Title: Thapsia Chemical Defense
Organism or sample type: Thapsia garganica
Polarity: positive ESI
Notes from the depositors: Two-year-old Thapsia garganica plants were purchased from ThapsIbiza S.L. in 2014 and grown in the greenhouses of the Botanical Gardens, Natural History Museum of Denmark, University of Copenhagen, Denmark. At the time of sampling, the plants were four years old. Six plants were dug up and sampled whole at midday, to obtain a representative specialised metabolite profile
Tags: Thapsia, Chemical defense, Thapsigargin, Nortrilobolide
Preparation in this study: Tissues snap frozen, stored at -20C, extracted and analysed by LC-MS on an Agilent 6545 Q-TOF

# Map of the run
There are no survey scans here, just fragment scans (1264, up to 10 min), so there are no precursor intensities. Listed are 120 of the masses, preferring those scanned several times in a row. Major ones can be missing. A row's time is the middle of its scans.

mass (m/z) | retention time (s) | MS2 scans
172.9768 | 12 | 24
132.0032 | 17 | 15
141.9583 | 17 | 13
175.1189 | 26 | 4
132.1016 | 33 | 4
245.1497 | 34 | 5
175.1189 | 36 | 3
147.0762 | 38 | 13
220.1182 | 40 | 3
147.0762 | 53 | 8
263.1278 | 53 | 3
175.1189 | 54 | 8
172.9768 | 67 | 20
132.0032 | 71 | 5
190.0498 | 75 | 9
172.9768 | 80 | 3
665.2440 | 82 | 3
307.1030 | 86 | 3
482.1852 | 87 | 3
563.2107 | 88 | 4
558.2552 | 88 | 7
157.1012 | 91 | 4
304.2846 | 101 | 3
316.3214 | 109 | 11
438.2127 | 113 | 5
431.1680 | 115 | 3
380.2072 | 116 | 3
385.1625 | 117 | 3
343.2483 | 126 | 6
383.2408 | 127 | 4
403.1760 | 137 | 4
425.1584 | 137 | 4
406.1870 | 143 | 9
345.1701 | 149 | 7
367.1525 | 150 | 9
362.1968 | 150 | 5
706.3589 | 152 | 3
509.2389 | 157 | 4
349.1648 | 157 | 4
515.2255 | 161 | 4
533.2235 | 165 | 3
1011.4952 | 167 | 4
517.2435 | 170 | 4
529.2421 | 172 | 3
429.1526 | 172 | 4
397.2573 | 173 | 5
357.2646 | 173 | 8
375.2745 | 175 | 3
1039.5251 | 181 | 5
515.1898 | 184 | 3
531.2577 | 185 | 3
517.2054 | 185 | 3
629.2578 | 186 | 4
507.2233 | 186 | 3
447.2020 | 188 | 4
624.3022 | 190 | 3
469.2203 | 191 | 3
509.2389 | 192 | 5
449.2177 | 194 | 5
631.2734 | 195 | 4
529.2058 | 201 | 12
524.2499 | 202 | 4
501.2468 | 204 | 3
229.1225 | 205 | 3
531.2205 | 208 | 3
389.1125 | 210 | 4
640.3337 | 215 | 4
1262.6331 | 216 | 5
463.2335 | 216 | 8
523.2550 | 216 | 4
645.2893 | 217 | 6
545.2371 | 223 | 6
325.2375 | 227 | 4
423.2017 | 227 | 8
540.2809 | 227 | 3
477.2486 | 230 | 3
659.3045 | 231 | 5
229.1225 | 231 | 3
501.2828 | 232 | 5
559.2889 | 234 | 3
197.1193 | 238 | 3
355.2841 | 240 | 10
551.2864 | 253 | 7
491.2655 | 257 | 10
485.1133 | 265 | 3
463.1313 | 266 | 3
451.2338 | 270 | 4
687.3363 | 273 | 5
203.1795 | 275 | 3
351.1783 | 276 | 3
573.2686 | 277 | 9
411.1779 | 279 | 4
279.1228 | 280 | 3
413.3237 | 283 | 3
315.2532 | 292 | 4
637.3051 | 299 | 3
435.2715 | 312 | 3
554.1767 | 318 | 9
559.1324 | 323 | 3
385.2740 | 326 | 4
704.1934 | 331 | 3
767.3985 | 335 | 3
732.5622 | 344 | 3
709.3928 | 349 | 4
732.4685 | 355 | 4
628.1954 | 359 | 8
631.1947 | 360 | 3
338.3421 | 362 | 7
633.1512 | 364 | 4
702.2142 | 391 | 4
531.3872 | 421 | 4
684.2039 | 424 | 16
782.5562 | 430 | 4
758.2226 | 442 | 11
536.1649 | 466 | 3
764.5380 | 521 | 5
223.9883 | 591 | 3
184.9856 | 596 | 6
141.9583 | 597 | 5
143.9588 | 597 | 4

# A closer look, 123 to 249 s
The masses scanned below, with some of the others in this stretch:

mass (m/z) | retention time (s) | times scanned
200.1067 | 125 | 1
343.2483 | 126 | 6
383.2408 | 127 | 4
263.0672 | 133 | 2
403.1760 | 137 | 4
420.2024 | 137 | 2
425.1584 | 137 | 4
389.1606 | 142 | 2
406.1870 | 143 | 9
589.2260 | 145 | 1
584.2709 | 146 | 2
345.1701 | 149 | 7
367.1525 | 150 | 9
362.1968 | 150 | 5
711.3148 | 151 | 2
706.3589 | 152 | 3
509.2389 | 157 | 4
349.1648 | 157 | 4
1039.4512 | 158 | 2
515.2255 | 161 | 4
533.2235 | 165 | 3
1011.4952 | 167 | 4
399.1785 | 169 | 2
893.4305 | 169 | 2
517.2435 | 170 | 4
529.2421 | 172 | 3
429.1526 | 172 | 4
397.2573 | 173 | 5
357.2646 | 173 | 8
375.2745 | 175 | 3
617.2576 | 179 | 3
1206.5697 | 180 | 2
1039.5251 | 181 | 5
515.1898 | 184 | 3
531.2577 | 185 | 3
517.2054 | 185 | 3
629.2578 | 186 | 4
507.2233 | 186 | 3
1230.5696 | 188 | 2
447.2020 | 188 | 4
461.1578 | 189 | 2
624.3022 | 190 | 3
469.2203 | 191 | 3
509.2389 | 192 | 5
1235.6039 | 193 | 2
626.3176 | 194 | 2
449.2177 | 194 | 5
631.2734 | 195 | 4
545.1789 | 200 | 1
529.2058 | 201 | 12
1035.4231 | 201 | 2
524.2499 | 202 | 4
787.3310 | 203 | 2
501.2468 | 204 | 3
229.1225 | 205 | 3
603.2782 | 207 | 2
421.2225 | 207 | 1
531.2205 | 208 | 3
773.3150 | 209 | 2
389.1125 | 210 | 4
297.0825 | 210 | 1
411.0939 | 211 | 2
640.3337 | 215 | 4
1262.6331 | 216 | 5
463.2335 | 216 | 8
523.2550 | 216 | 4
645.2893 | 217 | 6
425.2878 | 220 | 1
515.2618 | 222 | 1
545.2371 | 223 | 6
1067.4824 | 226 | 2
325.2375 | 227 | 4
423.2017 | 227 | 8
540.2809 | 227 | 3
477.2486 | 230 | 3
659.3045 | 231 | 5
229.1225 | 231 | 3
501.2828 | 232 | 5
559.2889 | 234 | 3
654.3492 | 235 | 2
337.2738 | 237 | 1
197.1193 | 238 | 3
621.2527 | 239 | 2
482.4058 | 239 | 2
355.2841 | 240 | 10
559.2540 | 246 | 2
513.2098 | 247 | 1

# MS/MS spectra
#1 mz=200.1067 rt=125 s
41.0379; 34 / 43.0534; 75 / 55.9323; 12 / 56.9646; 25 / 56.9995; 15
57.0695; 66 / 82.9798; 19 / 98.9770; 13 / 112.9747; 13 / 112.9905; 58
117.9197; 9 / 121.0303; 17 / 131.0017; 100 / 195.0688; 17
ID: Tentative composition C13H14NO+. Much of the strong signal is not assigned to this ion.

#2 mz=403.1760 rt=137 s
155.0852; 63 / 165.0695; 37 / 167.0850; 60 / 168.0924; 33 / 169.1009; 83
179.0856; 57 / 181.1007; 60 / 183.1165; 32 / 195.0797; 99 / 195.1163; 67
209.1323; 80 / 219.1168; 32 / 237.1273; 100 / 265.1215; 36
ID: Composition C22H27O7+; not identified further. This ion alone may not settle the call.
Fragment ions:
  155.0852: C12H11+
  165.0695: C13H9+
  167.0850: C13H11+
  168.0924: C13H12+•
  169.1009: C13H13+
  179.0856: C14H11+
  181.1007: C14H13+
  183.1165: C14H15+
  195.0797: C14H11O+
  195.1163: C15H15+
  209.1323: C16H17+
  219.1168: C17H15+
  237.1273: C17H17O+
  265.1215: C18H17O2+

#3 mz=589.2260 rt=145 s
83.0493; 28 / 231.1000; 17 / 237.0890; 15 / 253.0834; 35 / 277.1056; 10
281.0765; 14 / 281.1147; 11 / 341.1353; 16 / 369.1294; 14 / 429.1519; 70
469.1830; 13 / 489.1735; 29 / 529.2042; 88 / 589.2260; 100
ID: [M+Na]+ of C28H38O12; a weak lead is CC=C(C)C(=O)OC1C(C)=C2C(C1OC(C)=O)C(C)(OC(C)=O)CC(OC(=O)CCC)C1(O)C2OC(=O)C1(C)O or something close to it.
Fragment ions:
  83.0493: C5H7O+
  281.0765: C15H14NaO4+
  369.1294: C19H22NaO6+
  589.2260: C28H38NaO12+ (precursor)
Possible structures for C28H38O12 [M+Na]+ (probability):
  0.43 CC=C(C)C(=O)OC1C(C)=C2C(C1OC(C)=O)C(C)(OC(C)=O)CC(OC(=O)CCC)C1(O)C2OC(=O)C1(C)O
  0.03 CC=C(C)C(=O)OC1C(C)=C2C(C1O)C(C)(OC(C)=O)CC(OC(=O)CCC)C1(O)C2OC(=O)C1(C)OC(C)=O (in silico)
  0.54 other

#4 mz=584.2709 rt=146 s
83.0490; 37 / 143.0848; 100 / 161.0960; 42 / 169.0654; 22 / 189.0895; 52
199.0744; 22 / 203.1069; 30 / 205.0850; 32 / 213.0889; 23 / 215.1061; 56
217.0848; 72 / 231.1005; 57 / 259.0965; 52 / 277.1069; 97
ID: Elutes with scan 3, and together they fit one molecule, C28H38O12, as [M+Na]+ there and [M+NH4]+ here. The ion is then C28H42NO12+.
Fragment ions:
  83.0490: C5H7O+
  143.0848: C11H11+
  161.0960: C11H13O+
  169.0654: C12H9O+
  189.0895: C12H13O2+
  199.0744: C13H11O2+
  203.1069: C13H15O2+
  205.0850: C12H13O3+
  213.0889: C14H13O2+
  215.1061: C14H15O2+
  217.0848: C13H13O3+
  231.1005: C14H15O3+
  259.0965: C15H15O4+
  277.1069: C15H17O5+
Possible structures for C28H38O12 [M+NH4]+ (probability):
  0.20 CC=C(C)C(=O)OC1C(C)=C2C(C1OC(C)=O)C(C)(OC(C)=O)CC(OC(=O)CCC)C1(O)C2OC(=O)C1(C)O
  0.80 other

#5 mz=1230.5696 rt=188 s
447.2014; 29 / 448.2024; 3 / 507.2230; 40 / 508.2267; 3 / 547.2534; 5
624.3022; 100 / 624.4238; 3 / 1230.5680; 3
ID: Tentative composition C62H88NO24+. This ion alone may not settle the call. Much of the strong signal is not assigned to this ion.

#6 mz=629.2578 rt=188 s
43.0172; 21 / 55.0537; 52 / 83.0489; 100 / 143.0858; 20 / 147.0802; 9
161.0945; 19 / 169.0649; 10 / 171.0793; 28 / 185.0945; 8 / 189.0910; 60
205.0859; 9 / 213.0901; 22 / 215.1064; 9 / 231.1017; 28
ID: Tentative composition C31H42NaO12+. A better scan would help confirm this.
Fragment ions:
  43.0172: C2H3O+
  55.0537: C4H7+
  83.0489: C5H7O+
  143.0858: C11H11+
  147.0802: C10H11O+
  161.0945: C11H13O+
  169.0649: C12H9O+
  171.0793: C12H11O+
  189.0910: C12H13O2+
  205.0859: C12H13O3+
  213.0901: C14H13O2+
  215.1064: C14H15O2+
  231.1017: C14H15O3+

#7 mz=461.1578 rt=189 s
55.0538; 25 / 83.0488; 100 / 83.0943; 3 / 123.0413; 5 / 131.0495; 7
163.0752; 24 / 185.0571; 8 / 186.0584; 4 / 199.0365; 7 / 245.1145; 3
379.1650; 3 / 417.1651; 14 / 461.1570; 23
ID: Ion C25H26NaO7+, likely [M+Na]+ of C25H26O7; structure open.
Fragment ions:
  55.0538: C4H7+
  83.0488: C5H7O+
  123.0413: C5H8NaO2+
  131.0495: C9H7O+
  163.0752: C10H11O2+
  185.0571: C10H10NaO2+
  199.0365: C10H8NaO3+
  417.1651: C24H26NaO5+
  461.1570: C25H26NaO7+ (precursor)

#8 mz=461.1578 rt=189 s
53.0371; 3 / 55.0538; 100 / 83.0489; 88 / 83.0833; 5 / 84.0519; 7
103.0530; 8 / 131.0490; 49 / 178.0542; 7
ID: Ion C25H26NaO7+, likely [M+Na]+ of C25H26O7; structure open. A better scan would help confirm this.
Fragment ions:
  55.0538: C4H7+
  83.0489: C5H7O+
  103.0530: C8H7+
  131.0490: C9H7O+

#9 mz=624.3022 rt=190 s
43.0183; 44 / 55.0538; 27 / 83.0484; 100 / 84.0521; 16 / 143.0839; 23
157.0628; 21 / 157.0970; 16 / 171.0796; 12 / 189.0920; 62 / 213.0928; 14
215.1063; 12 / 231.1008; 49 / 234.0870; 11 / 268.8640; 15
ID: Ion C31H46NO12+, likely [M+NH4]+ of C31H42O12; structure open.
Fragment ions:
  43.0183: C2H3O+
  55.0538: C4H7+
  83.0484: C5H7O+
  143.0839: C11H11+
  171.0796: C12H11O+
  215.1063: C14H15O2+
  231.1008: C14H15O3+
  234.0870: C13H14O4+•

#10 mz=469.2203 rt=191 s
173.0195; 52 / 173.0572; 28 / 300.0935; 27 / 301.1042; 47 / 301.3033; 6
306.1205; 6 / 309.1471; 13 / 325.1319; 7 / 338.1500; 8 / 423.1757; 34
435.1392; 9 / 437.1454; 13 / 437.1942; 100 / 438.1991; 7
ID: Ion C25H34NaO7+, likely [M+Na]+ of C25H34O7; structure open. A better scan would help confirm this.
Fragment ions:
  173.0195: C8H6NaO3+
  173.0572: C9H10NaO2+
  423.1757: C23H28NaO6+
  437.1942: C24H30NaO6+

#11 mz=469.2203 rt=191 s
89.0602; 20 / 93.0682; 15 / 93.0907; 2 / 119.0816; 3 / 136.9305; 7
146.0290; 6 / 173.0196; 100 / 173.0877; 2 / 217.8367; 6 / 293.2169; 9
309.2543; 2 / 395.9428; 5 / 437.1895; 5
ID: Tentative composition C25H34NaO7+.
Fragment ions:
  173.0196: C8H6NaO3+
  437.1895: C24H30NaO6+

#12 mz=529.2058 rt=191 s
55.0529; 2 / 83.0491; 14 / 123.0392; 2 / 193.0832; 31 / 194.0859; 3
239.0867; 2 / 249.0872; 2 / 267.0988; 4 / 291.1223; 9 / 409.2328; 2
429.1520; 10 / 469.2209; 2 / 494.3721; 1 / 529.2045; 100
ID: Likely Neohelmanthicin A, CC=C(C)C(=O)OC(c1cc(OC)c2c(c1)OCO2)C(C)OC(=O)C(C)(O)C(C)OC(=O)C(C)=CC (C26H34O10, [M+Na]+). Class: Benzodioxoles.
Fragment ions:
  55.0529: C4H7+
  83.0491: C5H7O+
  193.0832: C9H14NaO3+
  239.0867: C10H16NaO5+
  249.0872: C15H14NaO2+
  267.0988: C15H16NaO3+
  291.1223: C16H19O5+
  529.2045: C26H34NaO10+ (precursor)
Possible structures for C26H34O10 [M+Na]+ (probability):
  0.71 Neohelmanthicin A, CC=C(C)C(=O)OC(c1cc(OC)c2c(c1)OCO2)C(C)OC(=O)C(C)(O)C(C)OC(=O)C(C)=CC
  0.03 CC=C(C)C(=O)OC(c1cc(OC)c2c(c1)OCO2)C(C)OC(=O)C(C)(OC(=O)C(C)=CC)C(C)O
  0.26 other

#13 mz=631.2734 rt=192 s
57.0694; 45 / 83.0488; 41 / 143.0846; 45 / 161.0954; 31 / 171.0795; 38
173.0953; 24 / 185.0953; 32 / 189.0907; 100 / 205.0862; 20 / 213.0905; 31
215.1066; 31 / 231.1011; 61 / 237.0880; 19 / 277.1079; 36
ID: Tentative composition C31H44NaO12+. A better scan would help confirm this.
Fragment ions:
  57.0694: C4H9+
  83.0488: C5H7O+
  143.0846: C11H11+
  161.0954: C11H13O+
  171.0795: C12H11O+
  173.0953: C12H13O+
  185.0953: C13H13O+
  189.0907: C12H13O2+
  205.0862: C12H13O3+
  213.0905: C14H13O2+
  215.1066: C14H15O2+
  231.1011: C14H15O3+
  237.0880: C14H14NaO2+
  277.1079: C15H17O5+

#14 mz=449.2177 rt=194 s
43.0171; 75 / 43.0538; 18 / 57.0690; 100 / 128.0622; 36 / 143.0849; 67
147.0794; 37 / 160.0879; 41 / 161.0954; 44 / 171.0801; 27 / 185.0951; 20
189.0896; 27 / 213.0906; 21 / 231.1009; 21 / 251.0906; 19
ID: Tentative composition C24H33O8+.
Fragment ions:
  43.0171: C2H3O+
  43.0538: C3H7+
  57.0690: C4H9+
  128.0622: C10H8+•
  143.0849: C11H11+
  147.0794: C10H11O+
  160.0879: C11H12O+•
  161.0954: C11H13O+
  171.0801: C12H11O+
  185.0951: C13H13O+
  189.0896: C12H13O2+
  213.0906: C14H13O2+
  231.1009: C14H15O3+
  251.0906: C13H15O5+

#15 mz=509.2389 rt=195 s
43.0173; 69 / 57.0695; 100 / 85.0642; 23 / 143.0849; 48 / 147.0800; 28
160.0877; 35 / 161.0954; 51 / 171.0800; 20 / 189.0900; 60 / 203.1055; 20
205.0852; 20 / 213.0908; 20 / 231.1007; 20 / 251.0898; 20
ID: Tentative composition C26H37O10+.
Fragment ions:
  43.0173: C2H3O+
  57.0695: C4H9+
  85.0642: C5H9O+
  143.0849: C11H11+
  147.0800: C10H11O+
  160.0877: C11H12O+•
  161.0954: C11H13O+
  171.0800: C12H11O+
  189.0900: C12H13O2+
  203.1055: C13H15O2+
  205.0852: C12H13O3+
  213.0908: C14H13O2+
  231.1007: C14H15O3+
  251.0898: C13H15O5+

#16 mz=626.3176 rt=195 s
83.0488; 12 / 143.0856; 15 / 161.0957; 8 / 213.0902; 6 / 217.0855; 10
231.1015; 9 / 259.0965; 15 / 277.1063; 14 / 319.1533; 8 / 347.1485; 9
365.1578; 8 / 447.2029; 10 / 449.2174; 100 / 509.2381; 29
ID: Ion C31H48NO12+, likely [M+NH4]+ of C31H44O12; structure open. Class: Carboxylic acids and derivatives.
Fragment ions:
  83.0488: C5H7O+
  143.0856: C11H11+
  161.0957: C11H13O+
  213.0902: C14H13O2+
  217.0855: C13H13O3+
  231.1015: C14H15O3+
  259.0965: C15H15O4+
  277.1063: C15H17O5+
  319.1533: C18H23O5+
  347.1485: C19H23O6+
  365.1578: C19H25O7+
  447.2029: C24H31O8+
  449.2174: C24H33O8+
  509.2381: C26H37O10+
Possible structures for C31H44O12 [M+NH4]+ (probability):
  0.09 CC=C(C)C(=O)OC1C(C)=C2C(C1OC(=O)CC(C)C)C(C)(OC(C)=O)CC(OC(=O)CCC)C1(O)C2OC(=O)C1(C)O
  0.05 CC=C(C)C(=O)OC1C(C)=C2C(C1OC(=O)CCCC)C(C)(OC(C)=O)CC(OC(=O)CCC)C1(O)C2OC(=O)C1(C)O
  0.86 other

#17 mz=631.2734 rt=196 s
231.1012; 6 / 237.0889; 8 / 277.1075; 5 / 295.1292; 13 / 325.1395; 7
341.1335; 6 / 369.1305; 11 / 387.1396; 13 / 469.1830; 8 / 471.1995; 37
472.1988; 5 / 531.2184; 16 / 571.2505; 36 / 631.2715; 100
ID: Appears at about the same time as scan 16, and together they fit one molecule, C31H44O12, as [M+NH4]+ there and [M+Na]+ here. [M+Na]+ of C31H44O12; a weak lead is CC=C(C)C(=O)OC1C(C)=C2C(C1OC(=O)CC(C)C)C(C)(OC(C)=O)CC(OC(=O)CCC)C1(O)C2OC(=O)C1(C)O or something close to it. Class: Carboxylic acids and derivatives.
Fragment ions:
  231.1012: C14H15O3+
  277.1075: C15H17O5+
  295.1292: C17H20NaO3+
  325.1395: C18H22NaO4+
  387.1396: C19H24NaO7+
  469.1830: C24H30NaO8+
  571.2505: C29H40NaO10+
  631.2715: C31H44NaO12+ (precursor)
Possible structures for C31H44O12 [M+Na]+ (probability):
  0.13 CC=C(C)C(=O)OC1C(C)=C2C(C1OC(=O)CC(C)C)C(C)(OC(C)=O)CC(OC(=O)CCC)C1(O)C2OC(=O)C1(C)O
  0.07 CC=C(C)C(=O)OC1C(C)=C2C(C1OC(=O)CCCC)C(C)(OC(C)=O)CC(OC(=O)CCC)C1(O)C2OC(=O)C1(C)O
  0.05 CC=C(C)C(=O)OC1C(C)=C2C(C1OC(=O)CCC)C(C)(OC(C)=O)CC(OC(=O)C(C)CC)C1(O)C2OC(=O)C1(C)O (in silico)
  0.75 other

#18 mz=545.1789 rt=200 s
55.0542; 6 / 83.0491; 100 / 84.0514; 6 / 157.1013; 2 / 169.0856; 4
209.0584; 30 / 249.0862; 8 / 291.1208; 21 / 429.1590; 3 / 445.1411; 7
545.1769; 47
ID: Comes out with scan 12, and the two masses fit one molecule, C26H34O10, as [M+Na]+ there and [M+K]+ here. Likely Neohelmanthicin A, CC=C(C)C(=O)OC(c1cc(OC)c2c(c1)OCO2)C(C)OC(=O)C(C)(O)C(C)OC(=O)C(C)=CC (C26H34O10, [M+K]+).
Fragment ions:
  55.0542: C4H7+
  83.0491: C5H7O+
  169.0856: C9H13O3+
  249.0862: C12H18KO3+
  445.1411: C25H26KO5+
  545.1769: C26H34KO10+ (precursor)
Possible structures for C26H34O10 [M+K]+ (probability):
  0.70 Neohelmanthicin A, CC=C(C)C(=O)OC(c1cc(OC)c2c(c1)OCO2)C(C)OC(=O)C(C)(O)C(C)OC(=O)C(C)=CC
  0.30 other

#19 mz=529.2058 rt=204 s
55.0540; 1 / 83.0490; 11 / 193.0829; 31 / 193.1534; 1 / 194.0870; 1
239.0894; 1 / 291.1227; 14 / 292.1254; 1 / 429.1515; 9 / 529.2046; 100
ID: Likely Neohelmanthicin A, CC=C(C)C(=O)OC(c1cc(OC)c2c(c1)OCO2)C(C)OC(=O)C(C)(O)C(C)OC(=O)C(C)=CC (C26H34O10, [M+Na]+). Class: Benzodioxoles.
Fragment ions:
  83.0490: C5H7O+
  193.0829: C9H14NaO3+
  291.1227: C16H19O5+
  529.2046: C26H34NaO10+ (precursor)
Possible structures for C26H34O10 [M+Na]+ (probability):
  0.73 Neohelmanthicin A, CC=C(C)C(=O)OC(c1cc(OC)c2c(c1)OCO2)C(C)OC(=O)C(C)(O)C(C)OC(=O)C(C)=CC
  0.03 CC=C(C)C(=O)OC(c1cc(OC)c2c(c1)OCO2)C(C)OC(=O)C(C)(OC(=O)C(C)=CC)C(C)O
  0.24 other

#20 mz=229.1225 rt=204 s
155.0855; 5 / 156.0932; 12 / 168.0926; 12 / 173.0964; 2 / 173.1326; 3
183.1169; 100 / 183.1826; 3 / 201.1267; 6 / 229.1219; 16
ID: Composition C15H17O2+; not identified further.
Fragment ions:
  155.0855: C12H11+
  156.0932: C12H12+•
  168.0926: C13H12+•
  183.1169: C14H15+
  201.1267: C14H17O+
  229.1219: C15H17O2+ (precursor)

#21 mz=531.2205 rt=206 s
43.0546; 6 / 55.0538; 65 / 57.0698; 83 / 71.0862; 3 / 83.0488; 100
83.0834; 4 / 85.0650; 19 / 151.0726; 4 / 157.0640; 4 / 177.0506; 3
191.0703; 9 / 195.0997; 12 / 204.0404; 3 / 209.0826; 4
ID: [M+Na]+ of C26H36O10; a weak lead is CC=C(C)C(=O)OC(c1cc(OC)c2c(c1)OCO2)C(C)OC(=O)C(C)(O)C(C)OC(=O)CC(C)C or something close to it. Class: Benzodioxoles.
Fragment ions:
  43.0546: C3H7+
  55.0538: C4H7+
  57.0698: C4H9+
  83.0488: C5H7O+
  85.0650: C5H9O+
  151.0726: C7H12NaO2+
  157.0640: C11H9O+
  191.0703: C11H11O3+
Possible structures for C26H36O10 [M+Na]+ (probability):
  0.34 CC=C(C)C(=O)OC(c1cc(OC)c2c(c1)OCO2)C(C)OC(=O)C(C)(O)C(C)OC(=O)CC(C)C
  0.15 CC=C(C)C(=O)OC(c1cc(OC)c2c(c1)OCO2)C(C)OC(=O)C(C)(O)C(C)OC(=O)C(C)CC
  0.05 COc1cc(C(OC(=O)C=C(C)C)C(C)OC(=O)C(C)(O)C(C)OC(=O)CC(C)C)cc2c1OCO2
  0.46 other

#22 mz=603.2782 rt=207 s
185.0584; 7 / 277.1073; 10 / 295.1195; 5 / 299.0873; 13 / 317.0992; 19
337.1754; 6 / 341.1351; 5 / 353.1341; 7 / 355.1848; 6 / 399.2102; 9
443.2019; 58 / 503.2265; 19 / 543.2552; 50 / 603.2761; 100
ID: Tentatively CC=C(C)C(=O)OC1C(C)=C2C(C1OC(=O)CCCCCCC)C(C)(OC(C)=O)CC(O)C1(O)C2OC(=O)C1(C)O (C30H44O11, [M+Na]+). Class: Carboxylic acids and derivatives.
Fragment ions:
  185.0584: C12H9O2+
  277.1073: C15H17O5+
  299.0873: C15H16NaO5+
  337.1754: C20H26NaO3+
  353.1341: C19H22NaO5+
  355.1848: C20H28NaO4+
  399.2102: C22H32NaO5+
  543.2552: C28H40NaO9+
  603.2761: C30H44NaO11+ (precursor)
Possible structures for C30H44O11 [M+Na]+ (probability):
  0.57 CC=C(C)C(=O)OC1C(C)=C2C(C1OC(=O)CCCCCCC)C(C)(OC(C)=O)CC(O)C1(O)C2OC(=O)C1(C)O
  0.07 CC=C(C)C(=O)OC1C(C)=C2C(C1OC(=O)CCCCCCC)C(C)(OC(C)=O)CC1OC(=O)C(C)(O)C1(O)C2O
  0.36 other

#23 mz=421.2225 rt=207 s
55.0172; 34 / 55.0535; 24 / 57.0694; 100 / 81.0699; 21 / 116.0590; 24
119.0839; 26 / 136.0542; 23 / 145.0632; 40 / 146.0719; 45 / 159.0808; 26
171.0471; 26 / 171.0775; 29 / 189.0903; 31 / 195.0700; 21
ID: Tentative composition C23H33O7+. A better scan would help confirm this.
Fragment ions:
  55.0172: C3H3O+
  55.0535: C4H7+
  57.0694: C4H9+
  81.0699: C6H9+
  145.0632: C10H9O+
  146.0719: C10H10O+•
  159.0808: C11H11O+
  189.0903: C12H13O2+

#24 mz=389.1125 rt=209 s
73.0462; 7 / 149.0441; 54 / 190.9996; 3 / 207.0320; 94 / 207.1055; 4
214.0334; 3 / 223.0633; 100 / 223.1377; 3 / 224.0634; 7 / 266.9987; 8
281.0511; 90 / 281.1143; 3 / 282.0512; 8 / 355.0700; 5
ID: Likely siloxane background ion.

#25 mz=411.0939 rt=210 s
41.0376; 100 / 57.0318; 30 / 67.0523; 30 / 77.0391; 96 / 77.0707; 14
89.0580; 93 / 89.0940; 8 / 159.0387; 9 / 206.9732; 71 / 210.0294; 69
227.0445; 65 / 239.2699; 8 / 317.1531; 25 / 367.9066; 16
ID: Likely siloxane background ion. A better scan would help confirm this.

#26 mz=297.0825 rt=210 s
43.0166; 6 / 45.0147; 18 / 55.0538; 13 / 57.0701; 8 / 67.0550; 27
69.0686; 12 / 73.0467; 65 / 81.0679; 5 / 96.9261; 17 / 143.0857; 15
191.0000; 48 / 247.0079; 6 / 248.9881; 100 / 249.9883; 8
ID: Likely siloxane background ion.

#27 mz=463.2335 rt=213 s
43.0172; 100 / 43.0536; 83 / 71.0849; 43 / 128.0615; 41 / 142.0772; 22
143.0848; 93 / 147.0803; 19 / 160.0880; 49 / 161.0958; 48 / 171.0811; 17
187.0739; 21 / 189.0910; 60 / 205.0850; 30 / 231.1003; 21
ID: Tentative composition C25H35O8+. A better scan would help confirm this.
Fragment ions:
  43.0172: C2H3O+
  43.0536: C3H7+
  71.0849: C5H11+
  128.0615: C10H8+•
  142.0772: C11H10+•
  143.0848: C11H11+
  147.0803: C10H11O+
  160.0880: C11H12O+•
  161.0958: C11H13O+
  171.0811: C12H11O+
  187.0739: C12H11O2+
  189.0910: C12H13O2+
  205.0850: C12H13O3+
  231.1003: C14H15O3+

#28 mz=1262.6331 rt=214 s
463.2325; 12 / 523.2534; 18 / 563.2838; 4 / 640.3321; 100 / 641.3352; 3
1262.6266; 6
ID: Tentative composition C64H96NO24+. This ion alone may not settle the call. Much of the strong signal is not assigned to this ion.

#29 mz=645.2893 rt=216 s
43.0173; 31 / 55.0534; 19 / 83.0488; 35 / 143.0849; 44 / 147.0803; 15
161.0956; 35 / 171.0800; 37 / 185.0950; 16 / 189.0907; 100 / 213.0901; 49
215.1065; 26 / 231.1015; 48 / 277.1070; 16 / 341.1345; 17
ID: [M+Na]+ of C32H46O12; a weak lead is thapsigargicin, CC=C(C)C(=O)OC1C(C)=C2C(C1OC(=O)CCCCC)C(C)(OC(C)=O)CC(OC(=O)CCC)C1(O)C2OC(=O)C1(C)O or something close to it. Class: Carboxylic acids and derivatives. This ion alone may not settle the call.
Fragment ions:
  43.0173: C2H3O+
  55.0534: C4H7+
  83.0488: C5H7O+
  143.0849: C11H11+
  147.0803: C10H11O+
  161.0956: C11H13O+
  171.0800: C12H11O+
  185.0950: C13H13O+
  189.0907: C12H13O2+
  213.0901: C14H13O2+
  215.1065: C14H15O2+
  231.1015: C14H15O3+
  277.1070: C15H17O5+
  341.1345: C18H22NaO5+

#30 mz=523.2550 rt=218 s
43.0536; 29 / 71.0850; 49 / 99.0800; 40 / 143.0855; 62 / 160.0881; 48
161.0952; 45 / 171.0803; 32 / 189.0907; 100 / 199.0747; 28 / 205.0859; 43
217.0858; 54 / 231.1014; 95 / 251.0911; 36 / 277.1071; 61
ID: Ion C27H39O10+, likely [M+H]+ of C27H38O10; structure open.
Fragment ions:
  43.0536: C3H7+
  71.0850: C5H11+
  99.0800: C6H11O+
  143.0855: C11H11+
  160.0881: C11H12O+•
  161.0952: C11H13O+
  171.0803: C12H11O+
  189.0907: C12H13O2+
  199.0747: C13H11O2+
  205.0859: C12H13O3+
  217.0858: C13H13O3+
  231.1014: C14H15O3+
  251.0911: C13H15O5+
  277.1071: C15H17O5+

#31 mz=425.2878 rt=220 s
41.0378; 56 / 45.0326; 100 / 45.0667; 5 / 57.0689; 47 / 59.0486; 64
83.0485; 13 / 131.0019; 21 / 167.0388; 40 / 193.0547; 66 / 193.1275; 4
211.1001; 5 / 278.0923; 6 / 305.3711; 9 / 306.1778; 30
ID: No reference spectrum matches. Formula: undetermined. Fragments with one fitting formula: 59.0486 C3H7O+, 57.0689 C4H9+, 45.0326 C2H5O+, 41.0378 C3H5+.

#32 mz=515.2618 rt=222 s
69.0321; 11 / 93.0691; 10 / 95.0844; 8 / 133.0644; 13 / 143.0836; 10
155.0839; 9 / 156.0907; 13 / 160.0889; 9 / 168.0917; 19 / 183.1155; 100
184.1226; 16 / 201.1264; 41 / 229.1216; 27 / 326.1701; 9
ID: Tentative composition C29H39O8+. A better scan would help confirm this.
Fragment ions:
  93.0691: C7H9+
  95.0844: C7H11+
  133.0644: C9H9O+
  155.0839: C12H11+
  168.0917: C13H12+•
  183.1155: C14H15+
  201.1264: C14H17O+
  229.1216: C15H17O2+

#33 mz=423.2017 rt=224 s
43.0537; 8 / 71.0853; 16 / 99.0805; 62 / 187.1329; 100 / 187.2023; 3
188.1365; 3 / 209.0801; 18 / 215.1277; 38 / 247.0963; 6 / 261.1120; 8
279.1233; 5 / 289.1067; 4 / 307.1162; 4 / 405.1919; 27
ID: Tentative composition C22H31O8+. A better scan would help confirm this.
Fragment ions:
  43.0537: C3H7+
  71.0853: C5H11+
  99.0805: C6H11O+
  187.1329: C10H19O3+
  209.0801: C11H13O4+
  215.1277: C11H19O4+
  247.0963: C14H15O4+
  261.1120: C15H17O4+
  279.1233: C15H19O5+
  307.1162: C16H19O6+
  405.1919: C22H29O7+

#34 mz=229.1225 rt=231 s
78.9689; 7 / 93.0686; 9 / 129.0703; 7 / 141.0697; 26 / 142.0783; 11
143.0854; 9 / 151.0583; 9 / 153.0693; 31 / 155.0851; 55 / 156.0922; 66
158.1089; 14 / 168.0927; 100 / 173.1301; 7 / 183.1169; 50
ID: Composition C15H17O2+; not identified further.
Fragment ions:
  93.0686: C7H9+
  129.0703: C10H9+
  141.0697: C11H9+
  142.0783: C11H10+•
  143.0854: C11H11+
  153.0693: C12H9+
  155.0851: C12H11+
  156.0922: C12H12+•
  158.1089: C12H14+•
  168.0927: C13H12+•
  183.1169: C14H15+
Possible structures for C15H16O2 [M+H]+ (probability):
  0.11 Chamazulenecarboxylic acid, Cc1ccc(C(C)C(=O)O)cc2c(C)ccc1-2
  0.89 other

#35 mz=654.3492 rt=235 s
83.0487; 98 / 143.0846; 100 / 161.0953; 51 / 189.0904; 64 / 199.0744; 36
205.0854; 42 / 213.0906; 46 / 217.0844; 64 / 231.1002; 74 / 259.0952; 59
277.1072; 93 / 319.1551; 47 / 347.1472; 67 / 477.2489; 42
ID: Composition C33H52NO12+; not identified further. Class: Carboxylic acids and derivatives.
Fragment ions:
  83.0487: C5H7O+
  143.0846: C11H11+
  161.0953: C11H13O+
  189.0904: C12H13O2+
  199.0744: C13H11O2+
  205.0854: C12H13O3+
  213.0906: C14H13O2+
  217.0844: C13H13O3+
  231.1002: C14H15O3+
  259.0952: C15H15O4+
  277.1072: C15H17O5+
  347.1472: C19H23O6+
  477.2489: C26H37O8+

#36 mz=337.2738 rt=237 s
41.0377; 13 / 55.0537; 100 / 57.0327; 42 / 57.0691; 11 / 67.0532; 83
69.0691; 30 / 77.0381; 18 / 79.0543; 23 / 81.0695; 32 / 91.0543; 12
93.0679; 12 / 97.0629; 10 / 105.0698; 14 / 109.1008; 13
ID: Composition C21H37O3+; not identified further.
Fragment ions:
  41.0377: C3H5+
  55.0537: C4H7+
  57.0327: C3H5O+
  57.0691: C4H9+
  67.0532: C5H7+
  69.0691: C5H9+
  77.0381: C6H5+
  79.0543: C6H7+
  81.0695: C6H9+
  91.0543: C7H7+
  105.0698: C8H9+
  109.1008: C8H13+

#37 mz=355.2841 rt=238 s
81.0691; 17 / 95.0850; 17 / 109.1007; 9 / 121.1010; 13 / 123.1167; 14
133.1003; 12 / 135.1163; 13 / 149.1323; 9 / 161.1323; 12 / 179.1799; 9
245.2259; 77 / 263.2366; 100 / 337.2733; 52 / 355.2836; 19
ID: Lipid MG 18:2 (C21H38O4, [M+H]+), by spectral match. Belongs to monoacylglycerol.
Fragment ions:
  81.0691: C6H9+
  95.0850: C7H11+
  109.1007: C8H13+
  121.1010: C9H13+
  123.1167: C9H15+
  133.1003: C10H13+
  135.1163: C10H15+
  149.1323: C11H17+
  161.1323: C12H17+
  179.1799: C13H23+
  245.2259: C18H29+
  263.2366: C18H31O+
  337.2733: C21H37O3+
  355.2836: C21H39O4+ (precursor)

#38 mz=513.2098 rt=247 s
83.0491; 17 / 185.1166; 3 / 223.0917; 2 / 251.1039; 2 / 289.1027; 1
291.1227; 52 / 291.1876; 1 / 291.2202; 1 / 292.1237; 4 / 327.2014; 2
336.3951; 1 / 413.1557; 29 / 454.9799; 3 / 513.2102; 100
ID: Ion C26H34NaO9+, likely [M+Na]+ of C26H34O9; structure open. Class: Benzodioxoles.
Fragment ions:
  83.0491: C5H7O+
  185.1166: C10H17O3+
  251.1039: C15H16NaO2+
  291.1227: C16H19O5+
  513.2102: C26H34NaO9+ (precursor)

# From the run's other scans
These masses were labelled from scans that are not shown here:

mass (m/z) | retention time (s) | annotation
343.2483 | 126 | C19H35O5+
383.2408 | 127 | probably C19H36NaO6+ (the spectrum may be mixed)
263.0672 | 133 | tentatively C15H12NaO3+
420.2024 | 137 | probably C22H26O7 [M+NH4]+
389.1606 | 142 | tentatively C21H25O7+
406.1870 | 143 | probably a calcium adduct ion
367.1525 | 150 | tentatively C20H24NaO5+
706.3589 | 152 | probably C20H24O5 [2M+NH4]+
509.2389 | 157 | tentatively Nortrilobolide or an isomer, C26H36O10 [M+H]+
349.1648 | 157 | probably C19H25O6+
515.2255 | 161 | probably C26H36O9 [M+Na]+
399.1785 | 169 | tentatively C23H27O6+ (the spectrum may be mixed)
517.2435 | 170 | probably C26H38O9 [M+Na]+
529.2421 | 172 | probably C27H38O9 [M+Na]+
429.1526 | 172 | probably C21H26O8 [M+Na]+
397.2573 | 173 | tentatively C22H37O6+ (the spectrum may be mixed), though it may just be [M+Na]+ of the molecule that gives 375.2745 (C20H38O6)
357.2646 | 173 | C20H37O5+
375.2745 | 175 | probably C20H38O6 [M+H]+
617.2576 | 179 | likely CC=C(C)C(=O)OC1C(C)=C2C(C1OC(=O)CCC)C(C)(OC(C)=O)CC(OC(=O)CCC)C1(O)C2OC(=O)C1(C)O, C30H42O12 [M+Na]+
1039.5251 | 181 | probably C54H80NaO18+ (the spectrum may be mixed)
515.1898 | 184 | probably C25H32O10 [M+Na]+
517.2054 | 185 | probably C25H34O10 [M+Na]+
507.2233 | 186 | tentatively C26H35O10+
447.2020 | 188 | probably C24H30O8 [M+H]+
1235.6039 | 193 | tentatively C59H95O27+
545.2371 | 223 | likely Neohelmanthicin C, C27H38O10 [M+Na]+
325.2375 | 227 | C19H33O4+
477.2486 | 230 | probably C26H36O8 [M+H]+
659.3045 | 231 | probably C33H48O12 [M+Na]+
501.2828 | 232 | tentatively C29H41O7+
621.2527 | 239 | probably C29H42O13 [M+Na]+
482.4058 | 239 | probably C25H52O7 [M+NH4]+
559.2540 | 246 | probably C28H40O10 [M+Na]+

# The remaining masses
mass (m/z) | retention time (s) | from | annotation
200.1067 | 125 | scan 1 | tentatively C13H14NO+ (the spectrum may be mixed)
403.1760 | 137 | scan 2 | probably C22H27O7+
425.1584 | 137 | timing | probably [M+Na]+ of the molecule that gives 420.2024 (C22H26O7)
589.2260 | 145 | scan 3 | tentatively CC=C(C)C(=O)OC1C(C)=C2C(C1OC(C)=O)C(C)(OC(C)=O)CC(OC(=O)CCC)C1(O)C2OC(=O)C1(C)O or an isomer, C28H38O12 [M+Na]+
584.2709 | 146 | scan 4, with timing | probably [M+NH4]+ of the molecule that gives 589.2260 (C28H38O12)
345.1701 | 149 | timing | probably [M+H]+ of the molecule that gives 706.3589 (C20H24O5)
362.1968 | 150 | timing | probably [M+NH4]+ of the molecule that gives 706.3589 (C20H24O5)
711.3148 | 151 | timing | probably [2M+Na]+ of the molecule that gives 706.3589 (C20H24O5)
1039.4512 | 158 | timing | probably [2M+Na]+ of the molecule that gives 509.2389 (tentatively Nortrilobolide or an isomer)
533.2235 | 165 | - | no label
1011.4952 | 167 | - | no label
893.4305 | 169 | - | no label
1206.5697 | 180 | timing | probably [2M+NH4]+ of the molecule that gives 617.2576 (C30H42O12)
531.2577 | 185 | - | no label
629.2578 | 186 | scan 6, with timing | probably [M+Na]+ of the molecule that gives 624.3022 (C31H42O12)
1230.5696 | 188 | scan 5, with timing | probably [2M+NH4]+ of the molecule that gives 624.3022 (C31H42O12)
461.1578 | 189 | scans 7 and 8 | probably C25H26O7 [M+Na]+
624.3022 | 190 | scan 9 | probably C31H42O12 [M+NH4]+
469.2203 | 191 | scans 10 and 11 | probably C25H34O7 [M+Na]+
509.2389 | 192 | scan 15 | tentatively C26H37O10+
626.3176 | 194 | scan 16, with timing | probably [M+NH4]+ of the molecule that gives 631.2734 (C31H44O12)
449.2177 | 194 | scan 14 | tentatively C24H33O8+
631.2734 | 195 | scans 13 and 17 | tentatively CC=C(C)C(=O)OC1C(C)=C2C(C1OC(=O)CC(C)C)C(C)(OC(C)=O)CC(OC(=O)CCC)C1(O)C2OC(=O)C1(C)O or an isomer, C31H44O12 [M+Na]+
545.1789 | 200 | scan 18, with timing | probably [M+K]+ of the molecule that gives 529.2058 (likely Neohelmanthicin A)
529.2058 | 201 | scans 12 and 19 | likely Neohelmanthicin A, C26H34O10 [M+Na]+
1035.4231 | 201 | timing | probably [2M+Na]+ of the molecule that gives 529.2058 (likely Neohelmanthicin A)
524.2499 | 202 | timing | probably [M+NH4]+ of the molecule that gives 529.2058 (likely Neohelmanthicin A)
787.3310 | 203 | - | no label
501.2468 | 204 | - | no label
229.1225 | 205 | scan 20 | C15H17O2+
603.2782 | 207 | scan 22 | tentatively CC=C(C)C(=O)OC1C(C)=C2C(C1OC(=O)CCCCCCC)C(C)(OC(C)=O)CC(O)C1(O)C2OC(=O)C1(C)O, C30H44O11 [M+Na]+
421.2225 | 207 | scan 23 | tentatively C23H33O7+
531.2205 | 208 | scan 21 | tentatively CC=C(C)C(=O)OC(c1cc(OC)c2c(c1)OCO2)C(C)OC(=O)C(C)(O)C(C)OC(=O)CC(C)C or an isomer, C26H36O10 [M+Na]+
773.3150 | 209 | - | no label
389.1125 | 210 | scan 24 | probably a siloxane background ion
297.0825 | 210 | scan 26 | probably a siloxane background ion
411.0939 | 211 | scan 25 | probably a siloxane background ion
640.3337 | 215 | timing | probably [M+NH4]+ of the molecule that gives 645.2893 (tentatively thapsigargicin or an isomer)
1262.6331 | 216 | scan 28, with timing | probably [2M+NH4]+ of the molecule that gives 645.2893 (tentatively thapsigargicin or an isomer)
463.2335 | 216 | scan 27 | tentatively C25H35O8+
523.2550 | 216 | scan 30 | probably C27H38O10 [M+H]+
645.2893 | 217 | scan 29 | tentatively thapsigargicin or an isomer, C32H46O12 [M+Na]+
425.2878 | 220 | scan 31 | no label
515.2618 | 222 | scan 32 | tentatively C29H39O8+
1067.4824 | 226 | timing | probably [2M+Na]+ of the molecule that gives 545.2371 (likely Neohelmanthicin C)
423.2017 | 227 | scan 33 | tentatively C22H31O8+
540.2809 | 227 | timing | probably [M+NH4]+ of the molecule that gives 545.2371 (likely Neohelmanthicin C)
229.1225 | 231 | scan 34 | C15H17O2+
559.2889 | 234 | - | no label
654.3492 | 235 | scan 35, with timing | probably [M+NH4]+ of the molecule that gives 659.3045 (C33H48O12)
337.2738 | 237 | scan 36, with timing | probably [M+H-H2O]+ of the molecule that gives 355.2841 (putatively MG 18:2)
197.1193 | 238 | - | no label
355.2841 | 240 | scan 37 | putatively MG 18:2, C21H38O4 [M+H]+
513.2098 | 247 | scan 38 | probably C26H34O9 [M+Na]+

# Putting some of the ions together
- At 137 s, 2 masses probably come from one molecule, C22H26O7: 420.2024 [M+NH4]+ and 425.1584 [M+Na]+.
- At 145 s, 2 masses probably come from one molecule, tentatively CC=C(C)C(=O)OC1C(C)=C2C(C1OC(C)=O)C(C)(OC(C)=O)CC(OC(=O)CCC)C1(O)C2OC(=O)C1(C)O or an isomer (C28H38O12): 589.2260 [M+Na]+ and 584.2709 [M+NH4]+.
- At 152 s, 4 masses probably come from one molecule, C20H24O5: 706.3589 [2M+NH4]+, 345.1701 [M+H]+, 362.1968 [M+NH4]+ and 711.3148 [2M+Na]+.
- At 157 s, 2 masses probably come from one molecule, tentatively Nortrilobolide or an isomer (C26H36O10): 509.2389 [M+H]+ and 1039.4512 [2M+Na]+.
- At 179 s, 2 masses probably come from one molecule, likely CC=C(C)C(=O)OC1C(C)=C2C(C1OC(=O)CCC)C(C)(OC(C)=O)CC(OC(=O)CCC)C1(O)C2OC(=O)C1(C)O (C30H42O12): 617.2576 [M+Na]+ and 1206.5697 [2M+NH4]+.
- At 190 s, 3 masses probably come from one molecule, C31H42O12: 624.3022 [M+NH4]+, 629.2578 [M+Na]+ and 1230.5696 [2M+NH4]+.
- At 195 s, 2 masses probably come from one molecule, tentatively CC=C(C)C(=O)OC1C(C)=C2C(C1OC(=O)CC(C)C)C(C)(OC(C)=O)CC(OC(=O)CCC)C1(O)C2OC(=O)C1(C)O or an isomer (C31H44O12): 631.2734 [M+Na]+ and 626.3176 [M+NH4]+.
- At 201 s, 4 masses probably come from one molecule, likely Neohelmanthicin A (C26H34O10): 529.2058 [M+Na]+, 524.2499 [M+NH4]+, 545.1789 [M+K]+ and 1035.4231 [2M+Na]+.
- At 217 s, 3 masses probably come from one molecule, tentatively thapsigargicin or an isomer (C32H46O12): 645.2893 [M+Na]+, 640.3337 [M+NH4]+ and 1262.6331 [2M+NH4]+.
- At 223 s, 3 masses probably come from one molecule, likely Neohelmanthicin C (C27H38O10): 545.2371 [M+Na]+, 540.2809 [M+NH4]+ and 1067.4824 [2M+Na]+.
- At 231 s, 2 masses probably come from one molecule, C33H48O12: 659.3045 [M+Na]+ and 654.3492 [M+NH4]+.
- At 240 s, 2 masses probably come from one molecule, putatively MG 18:2 (C21H38O4): 355.2841 [M+H]+ and 337.2738 [M+H-H2O]+.